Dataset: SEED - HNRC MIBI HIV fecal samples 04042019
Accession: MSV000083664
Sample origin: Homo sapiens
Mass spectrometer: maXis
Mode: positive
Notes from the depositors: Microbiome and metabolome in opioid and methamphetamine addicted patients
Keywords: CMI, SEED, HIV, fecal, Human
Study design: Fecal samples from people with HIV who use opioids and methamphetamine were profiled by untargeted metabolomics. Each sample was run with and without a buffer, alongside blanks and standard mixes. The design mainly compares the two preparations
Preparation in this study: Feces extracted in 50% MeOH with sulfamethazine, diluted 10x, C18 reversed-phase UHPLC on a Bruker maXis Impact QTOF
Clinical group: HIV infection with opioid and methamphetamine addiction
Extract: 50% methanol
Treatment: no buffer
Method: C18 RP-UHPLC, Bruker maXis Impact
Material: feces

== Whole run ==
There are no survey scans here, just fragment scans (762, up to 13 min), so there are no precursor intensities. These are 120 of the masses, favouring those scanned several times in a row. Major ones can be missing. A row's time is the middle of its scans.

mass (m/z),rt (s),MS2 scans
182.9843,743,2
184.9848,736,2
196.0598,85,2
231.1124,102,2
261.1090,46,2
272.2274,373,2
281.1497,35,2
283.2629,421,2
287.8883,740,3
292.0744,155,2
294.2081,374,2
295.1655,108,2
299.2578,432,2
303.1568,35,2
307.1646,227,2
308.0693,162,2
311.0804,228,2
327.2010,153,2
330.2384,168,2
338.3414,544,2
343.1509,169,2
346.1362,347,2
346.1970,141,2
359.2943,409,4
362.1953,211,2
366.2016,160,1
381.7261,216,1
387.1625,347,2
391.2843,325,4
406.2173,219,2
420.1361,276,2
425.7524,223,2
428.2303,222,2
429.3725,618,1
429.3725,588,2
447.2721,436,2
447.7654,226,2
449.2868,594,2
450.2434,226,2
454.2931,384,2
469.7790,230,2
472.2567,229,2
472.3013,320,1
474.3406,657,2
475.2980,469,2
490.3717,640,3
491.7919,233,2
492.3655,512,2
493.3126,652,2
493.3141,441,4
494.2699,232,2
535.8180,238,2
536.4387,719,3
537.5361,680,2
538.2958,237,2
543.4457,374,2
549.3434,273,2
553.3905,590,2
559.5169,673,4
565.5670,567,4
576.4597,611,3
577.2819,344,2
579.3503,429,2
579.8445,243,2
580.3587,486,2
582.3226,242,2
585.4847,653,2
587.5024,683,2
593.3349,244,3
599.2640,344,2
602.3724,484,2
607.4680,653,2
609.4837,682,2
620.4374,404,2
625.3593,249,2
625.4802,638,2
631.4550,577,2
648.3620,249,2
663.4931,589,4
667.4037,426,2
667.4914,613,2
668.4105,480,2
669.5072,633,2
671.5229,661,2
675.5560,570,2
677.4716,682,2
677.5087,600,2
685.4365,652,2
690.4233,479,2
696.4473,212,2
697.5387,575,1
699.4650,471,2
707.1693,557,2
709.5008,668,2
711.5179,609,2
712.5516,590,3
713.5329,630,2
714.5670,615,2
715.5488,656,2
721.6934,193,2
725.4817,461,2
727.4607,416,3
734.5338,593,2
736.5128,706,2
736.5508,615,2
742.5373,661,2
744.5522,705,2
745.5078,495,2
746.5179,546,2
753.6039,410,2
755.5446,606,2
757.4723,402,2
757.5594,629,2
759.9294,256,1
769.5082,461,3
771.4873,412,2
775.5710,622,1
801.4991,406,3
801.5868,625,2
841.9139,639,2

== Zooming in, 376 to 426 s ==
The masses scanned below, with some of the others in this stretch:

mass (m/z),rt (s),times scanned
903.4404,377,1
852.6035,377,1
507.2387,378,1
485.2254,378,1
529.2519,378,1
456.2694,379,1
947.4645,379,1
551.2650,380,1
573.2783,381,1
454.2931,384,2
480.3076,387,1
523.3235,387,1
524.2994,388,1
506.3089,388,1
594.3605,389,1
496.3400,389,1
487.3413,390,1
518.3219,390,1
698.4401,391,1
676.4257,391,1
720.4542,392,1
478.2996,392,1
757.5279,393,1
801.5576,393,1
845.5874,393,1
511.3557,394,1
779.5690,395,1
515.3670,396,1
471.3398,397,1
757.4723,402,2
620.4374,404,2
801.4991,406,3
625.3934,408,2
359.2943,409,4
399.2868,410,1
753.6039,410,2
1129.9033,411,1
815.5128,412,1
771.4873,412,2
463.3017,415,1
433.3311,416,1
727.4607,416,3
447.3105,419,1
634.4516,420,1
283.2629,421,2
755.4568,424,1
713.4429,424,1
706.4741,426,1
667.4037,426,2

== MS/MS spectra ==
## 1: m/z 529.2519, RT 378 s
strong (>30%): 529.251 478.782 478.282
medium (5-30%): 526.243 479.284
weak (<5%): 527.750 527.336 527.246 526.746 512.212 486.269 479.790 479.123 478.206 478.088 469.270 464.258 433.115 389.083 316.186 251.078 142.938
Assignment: Ion formula probably C24H43NaO9P+. Another ion of the same compound would help confirm this. Much of the strong signal is not assigned to this ion.

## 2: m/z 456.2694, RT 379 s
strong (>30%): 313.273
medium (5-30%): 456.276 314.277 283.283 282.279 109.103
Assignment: Formula candidates: C22H38N3O7+, score 0.14. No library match.

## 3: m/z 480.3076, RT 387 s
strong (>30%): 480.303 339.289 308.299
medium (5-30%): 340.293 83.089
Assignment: Composition C23H47NO7P+; not identified further.
Assigned peaks: 339.289: C21H39O3+; 480.303: C23H47NO7P+ (precursor)

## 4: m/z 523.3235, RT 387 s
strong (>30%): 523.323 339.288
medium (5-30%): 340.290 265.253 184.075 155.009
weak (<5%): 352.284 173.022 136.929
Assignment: Likely formula C27H48O8 ([M+Na]+, ion C27H48NaO8+). Class: Benzene and substituted derivatives. Another ion of the same compound would help confirm this.
Assigned peaks: 265.253: C18H33O+; 523.323: C27H48NaO8+ (precursor)

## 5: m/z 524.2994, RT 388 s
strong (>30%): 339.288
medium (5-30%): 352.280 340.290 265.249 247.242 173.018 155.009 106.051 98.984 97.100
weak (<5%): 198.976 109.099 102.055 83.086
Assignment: C24H46NO9P, [M+H]+: LPS 18:1 or an isomer (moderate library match). Class: lysophosphatidylserine.
Assigned peaks: 98.984: H4O4P+; 155.009: C3H8O5P+; 339.288: C21H39O3+

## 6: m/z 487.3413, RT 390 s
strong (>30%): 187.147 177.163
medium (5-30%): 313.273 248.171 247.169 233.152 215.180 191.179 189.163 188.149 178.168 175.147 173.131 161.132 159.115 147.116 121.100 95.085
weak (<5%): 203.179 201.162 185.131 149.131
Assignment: Likely formula C30H46O5 ([M+H]+, ion C30H47O5+). Class: Prenol lipids.
Assigned peaks: 95.085: C7H11+; 121.100: C9H13+; 147.116: C11H15+; 149.131: C11H17+; 159.115: C12H15+; 161.132: C12H17+; 173.131: C13H17+; 175.147: C13H19+; 177.163: C13H21+; 185.131: C14H17+; 187.147: C14H19+; 189.163: C14H21+; 191.179: C14H23+; 201.162: C15H21+; 203.179: C15H23+; 233.152: C15H21O2+; 247.169: C16H23O2+; 313.273: C19H37O3+

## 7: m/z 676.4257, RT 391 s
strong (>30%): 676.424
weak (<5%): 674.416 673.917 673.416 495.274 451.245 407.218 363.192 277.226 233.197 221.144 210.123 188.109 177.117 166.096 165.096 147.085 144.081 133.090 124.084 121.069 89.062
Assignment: Low-mass fragments fit 166.096 C8H12N3O+, 144.081 C10H10N+. No confident formula. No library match.

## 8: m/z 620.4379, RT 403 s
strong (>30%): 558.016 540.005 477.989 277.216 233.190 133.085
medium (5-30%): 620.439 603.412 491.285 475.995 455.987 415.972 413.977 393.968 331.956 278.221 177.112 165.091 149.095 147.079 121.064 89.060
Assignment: Composition C32H62NO10+; not identified further.

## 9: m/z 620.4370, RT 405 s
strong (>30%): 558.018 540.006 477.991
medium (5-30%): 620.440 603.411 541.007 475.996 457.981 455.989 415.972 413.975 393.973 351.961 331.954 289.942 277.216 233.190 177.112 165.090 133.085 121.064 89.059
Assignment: Composition C32H62NO10+; not identified further. This scan alone may not settle the call. Much of the strong signal is not assigned to this ion.

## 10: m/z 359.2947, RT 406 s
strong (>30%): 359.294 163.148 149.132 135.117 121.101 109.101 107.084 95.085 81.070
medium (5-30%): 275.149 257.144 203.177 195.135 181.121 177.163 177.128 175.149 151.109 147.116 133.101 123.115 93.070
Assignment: Tentatively Lithocholic acid, CC(CCC(=O)O)C1CCC2C3CCC4CC(O)CCC4(C)C3CCC12C (C24H40O3, [M+H-H2O]+). Class: Steroids and steroid derivatives.
Structure candidates for C24H40O3 [M+H-H2O]+, most likely first: Lithocholic acid, CC(CCC(=O)O)C1CCC2C3CCC4CC(O)CCC4(C)C3CCC12C, p=59%; CC(CCC(=O)O)C1CCC2C3CCC4CCCC(O)C4(C)C3CCC12C, p=4%; 7alpha-Hydroxy-5beta-cholan-24-oic Acid, CC(CCC(=O)O)C1CCC2C3C(O)CC4CCCCC4(C)C3CCC12C, p=3%; none of these, p=34%
Assigned peaks: 81.070: C6H9+; 93.070: C7H9+; 95.085: C7H11+; 107.084: C8H11+; 109.101: C8H13+; 121.101: C9H13+; 133.101: C10H13+; 135.117: C10H15+; 147.116: C11H15+; 149.132: C11H17+; 163.148: C12H19+; 177.163: C13H21+; 181.121: C11H17O2+; 359.294: C24H39O2+ (precursor)

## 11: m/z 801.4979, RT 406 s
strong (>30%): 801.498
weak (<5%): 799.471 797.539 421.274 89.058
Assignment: Ion formula probably C40H74NaO14+. Another ion of the same compound would help confirm this.

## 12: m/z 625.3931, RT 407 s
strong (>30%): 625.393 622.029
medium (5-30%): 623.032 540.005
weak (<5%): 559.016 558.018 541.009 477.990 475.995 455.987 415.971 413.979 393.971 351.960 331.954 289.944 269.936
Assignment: Composition C32H58NaO10+; not identified further. Another ion of the same compound would help confirm this. Much of the strong signal is not assigned to this ion.

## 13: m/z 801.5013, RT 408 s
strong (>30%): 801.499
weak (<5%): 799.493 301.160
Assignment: Ion formula probably C40H74NaO14+. Another ion of the same compound would help confirm this.

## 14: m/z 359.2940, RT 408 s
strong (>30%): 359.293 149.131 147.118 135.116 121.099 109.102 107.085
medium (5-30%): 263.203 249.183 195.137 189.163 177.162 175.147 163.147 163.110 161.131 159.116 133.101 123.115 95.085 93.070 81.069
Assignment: Tentatively Lithocholic acid, CC(CCC(=O)O)C1CCC2C3CCC4CC(O)CCC4(C)C3CCC12C (C24H40O3, [M+H-H2O]+). Class: Steroids and steroid derivatives.
Structure candidates for C24H40O3 [M+H-H2O]+, most likely first: Lithocholic acid, CC(CCC(=O)O)C1CCC2C3CCC4CC(O)CCC4(C)C3CCC12C, p=59%; CC(CCC(=O)O)C1CCC2C3CCC4CCCC(O)C4(C)C3CCC12C, p=4%; 7alpha-Hydroxy-5beta-cholan-24-oic Acid, CC(CCC(=O)O)C1CCC2C3C(O)CC4CCCCC4(C)C3CCC12C, p=3%; none of these, p=34%
Assigned peaks: 81.069: C6H9+; 93.070: C7H9+; 95.085: C7H11+; 107.085: C8H11+; 133.101: C10H13+; 135.116: C10H15+; 149.131: C11H17+; 159.116: C12H15+; 161.131: C12H17+; 163.110: C11H15O+; 163.147: C12H19+; 175.147: C13H19+; 177.162: C13H21+; 189.163: C14H21+; 195.137: C12H19O2+; 249.183: C16H25O2+; 359.293: C24H39O2+ (precursor)

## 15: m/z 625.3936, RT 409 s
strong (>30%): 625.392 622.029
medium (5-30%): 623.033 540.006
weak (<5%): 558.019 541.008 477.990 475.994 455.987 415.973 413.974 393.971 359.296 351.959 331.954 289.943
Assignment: Ion formula probably C32H58NaO10+. Another ion of the same compound would help confirm this. Much of the strong signal is not assigned to this ion.

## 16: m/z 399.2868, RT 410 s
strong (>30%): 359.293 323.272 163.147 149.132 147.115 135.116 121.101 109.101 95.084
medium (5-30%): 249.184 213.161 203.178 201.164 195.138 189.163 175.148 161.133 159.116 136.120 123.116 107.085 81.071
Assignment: Comes out with scan 10, and together they fit one molecule, C24H40O3, as [M+H-H2O]+ there and [M+Na]+ here. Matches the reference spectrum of Lithocholic acid. Formula C24H40O3, ion [M+Na]+, structure CC(CCC(=O)O)C1CCC2C3CCC4CC(O)CCC4(C)C3CCC12C. Belongs to Lipids and lipid-like molecules > Steroids and steroid derivatives.
Assigned peaks: 95.084: C7H11+; 107.085: C8H11+; 109.101: C8H13+; 121.101: C9H13+; 123.116: C9H15+; 135.116: C10H15+; 149.132: C11H17+; 159.116: C12H15+; 161.133: C12H17+; 163.147: C12H19+; 175.148: C13H19+; 189.163: C14H21+; 195.138: C12H19O2+; 201.164: C15H21+; 203.178: C15H23+; 249.184: C16H25O2+; 323.272: C24H35+; 359.293: C24H39O2+

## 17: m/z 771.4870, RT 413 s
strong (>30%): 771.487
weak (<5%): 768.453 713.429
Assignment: Ion formula probably C39H72NaO13+. Another ion of the same compound would help confirm this.

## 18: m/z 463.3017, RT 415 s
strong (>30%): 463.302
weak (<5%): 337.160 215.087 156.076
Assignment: Ion formula probably C25H44NaO6+. This scan alone may not settle the call.
Assigned peaks: 337.160: C16H26NaO6+; 463.302: C25H44NaO6+ (precursor)

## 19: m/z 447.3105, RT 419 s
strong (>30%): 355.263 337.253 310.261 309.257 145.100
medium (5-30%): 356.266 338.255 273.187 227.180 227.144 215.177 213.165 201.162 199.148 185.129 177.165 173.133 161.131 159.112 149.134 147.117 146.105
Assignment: Likely formula C27H42O5 ([M+H]+, ion C27H43O5+). Class: Steroids and steroid derivatives.
Structure candidates for C27H42O5 [M+H]+, most likely first: COC(=O)CCC(C)C1CCC2C3CCC4CC(OC(C)=O)CCC4(C)C3CC(=O)C12C, p=10%; CCC(=O)OC1CCC2(C)C(CCC3C2CC(=O)C2(C)C(C(C)CCC(=O)O)CCC32)C1 (in silico), p=3%; none of these, p=87%
Assigned peaks: 145.100: C11H13+; 147.117: C11H15+; 161.131: C12H17+; 173.133: C13H17+; 199.148: C15H19+; 201.162: C15H21+; 227.180: C17H23+; 309.257: C23H33+; 337.253: C24H33O+; 355.263: C24H35O2+

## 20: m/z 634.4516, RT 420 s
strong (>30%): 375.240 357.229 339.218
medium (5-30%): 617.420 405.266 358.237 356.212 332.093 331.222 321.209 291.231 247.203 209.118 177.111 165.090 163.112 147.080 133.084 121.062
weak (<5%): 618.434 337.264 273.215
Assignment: Composition C33H64NO10+; not identified further. This scan alone may not settle the call.

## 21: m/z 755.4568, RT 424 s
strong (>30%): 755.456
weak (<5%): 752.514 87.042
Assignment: Ion formula probably C38H68NaO13+. Another ion of the same compound would help confirm this.

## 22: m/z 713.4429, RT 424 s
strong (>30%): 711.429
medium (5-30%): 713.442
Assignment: Ion formula probably C36H66NaO12+. Another ion of the same compound would help confirm this.

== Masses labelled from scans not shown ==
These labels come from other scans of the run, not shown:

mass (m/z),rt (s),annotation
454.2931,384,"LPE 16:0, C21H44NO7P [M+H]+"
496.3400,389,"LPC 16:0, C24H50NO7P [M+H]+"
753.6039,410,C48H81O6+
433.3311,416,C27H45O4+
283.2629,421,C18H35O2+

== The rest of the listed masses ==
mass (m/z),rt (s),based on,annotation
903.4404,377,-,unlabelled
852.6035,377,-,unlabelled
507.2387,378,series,"probably an ethoxylated polymer, one of a series 44.026 Da apart in neutral mass"
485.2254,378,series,"probably an ethoxylated polymer, one of a series 44.026 Da apart in neutral mass"
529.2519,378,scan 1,"tentatively C24H43NaO9P+ (the spectrum may be mixed), in a PEG-type series, so probably a contaminant"
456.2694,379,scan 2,unlabelled
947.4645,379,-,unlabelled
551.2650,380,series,"probably an ethoxylated polymer, one of a series 44.026 Da apart in neutral mass"
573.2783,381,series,"probably an ethoxylated polymer, one of a series 44.026 Da apart in neutral mass"
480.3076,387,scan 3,C23H47NO7P+
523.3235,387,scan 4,probably C27H48O8 [M+Na]+
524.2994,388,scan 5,"tentatively LPS 18:1 or an isomer, C24H46NO9P [M+H]+"
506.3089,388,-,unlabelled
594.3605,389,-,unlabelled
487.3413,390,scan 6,probably C30H46O5 [M+H]+
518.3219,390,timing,probably [M+Na]+ of the molecule that gives 496.3400 (LPC 16:0)
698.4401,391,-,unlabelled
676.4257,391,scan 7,unlabelled
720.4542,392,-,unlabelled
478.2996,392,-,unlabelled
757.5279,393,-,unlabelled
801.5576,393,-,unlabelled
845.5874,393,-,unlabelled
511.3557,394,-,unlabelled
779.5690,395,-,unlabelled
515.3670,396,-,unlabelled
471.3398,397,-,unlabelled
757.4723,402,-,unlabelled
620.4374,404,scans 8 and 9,probably C32H62NO10+
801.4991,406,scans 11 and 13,tentatively C40H74NaO14+
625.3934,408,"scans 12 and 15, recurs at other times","probably C32H58NaO10+ (the spectrum may be mixed) (perhaps background, or a peak's tail)"
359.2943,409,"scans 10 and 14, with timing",probably [M+H-H2O]+ of the molecule that gives 399.2868 (putatively Lithocholic acid)
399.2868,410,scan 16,"putatively Lithocholic acid, C24H40O3 [M+Na]+"
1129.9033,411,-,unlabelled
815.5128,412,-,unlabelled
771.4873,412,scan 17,tentatively C39H72NaO13+
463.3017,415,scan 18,tentatively C25H44NaO6+
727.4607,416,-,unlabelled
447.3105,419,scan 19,probably C27H42O5 [M+H]+
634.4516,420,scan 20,probably C33H64NO10+
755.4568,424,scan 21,tentatively C38H68NaO13+
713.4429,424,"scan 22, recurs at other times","tentatively C36H66NaO12+ (perhaps background, or a peak's tail)"
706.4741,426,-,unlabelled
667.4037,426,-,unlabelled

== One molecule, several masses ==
- At 389 s, 2 masses probably come from one molecule, LPC 16:0 (C24H50NO7P): 496.3400 [M+H]+ and 518.3219 [M+Na]+.
- At 410 s, 2 masses probably come from one molecule, putatively Lithocholic acid (C24H40O3): 399.2868 [M+Na]+ and 359.2943 [M+H-H2O]+.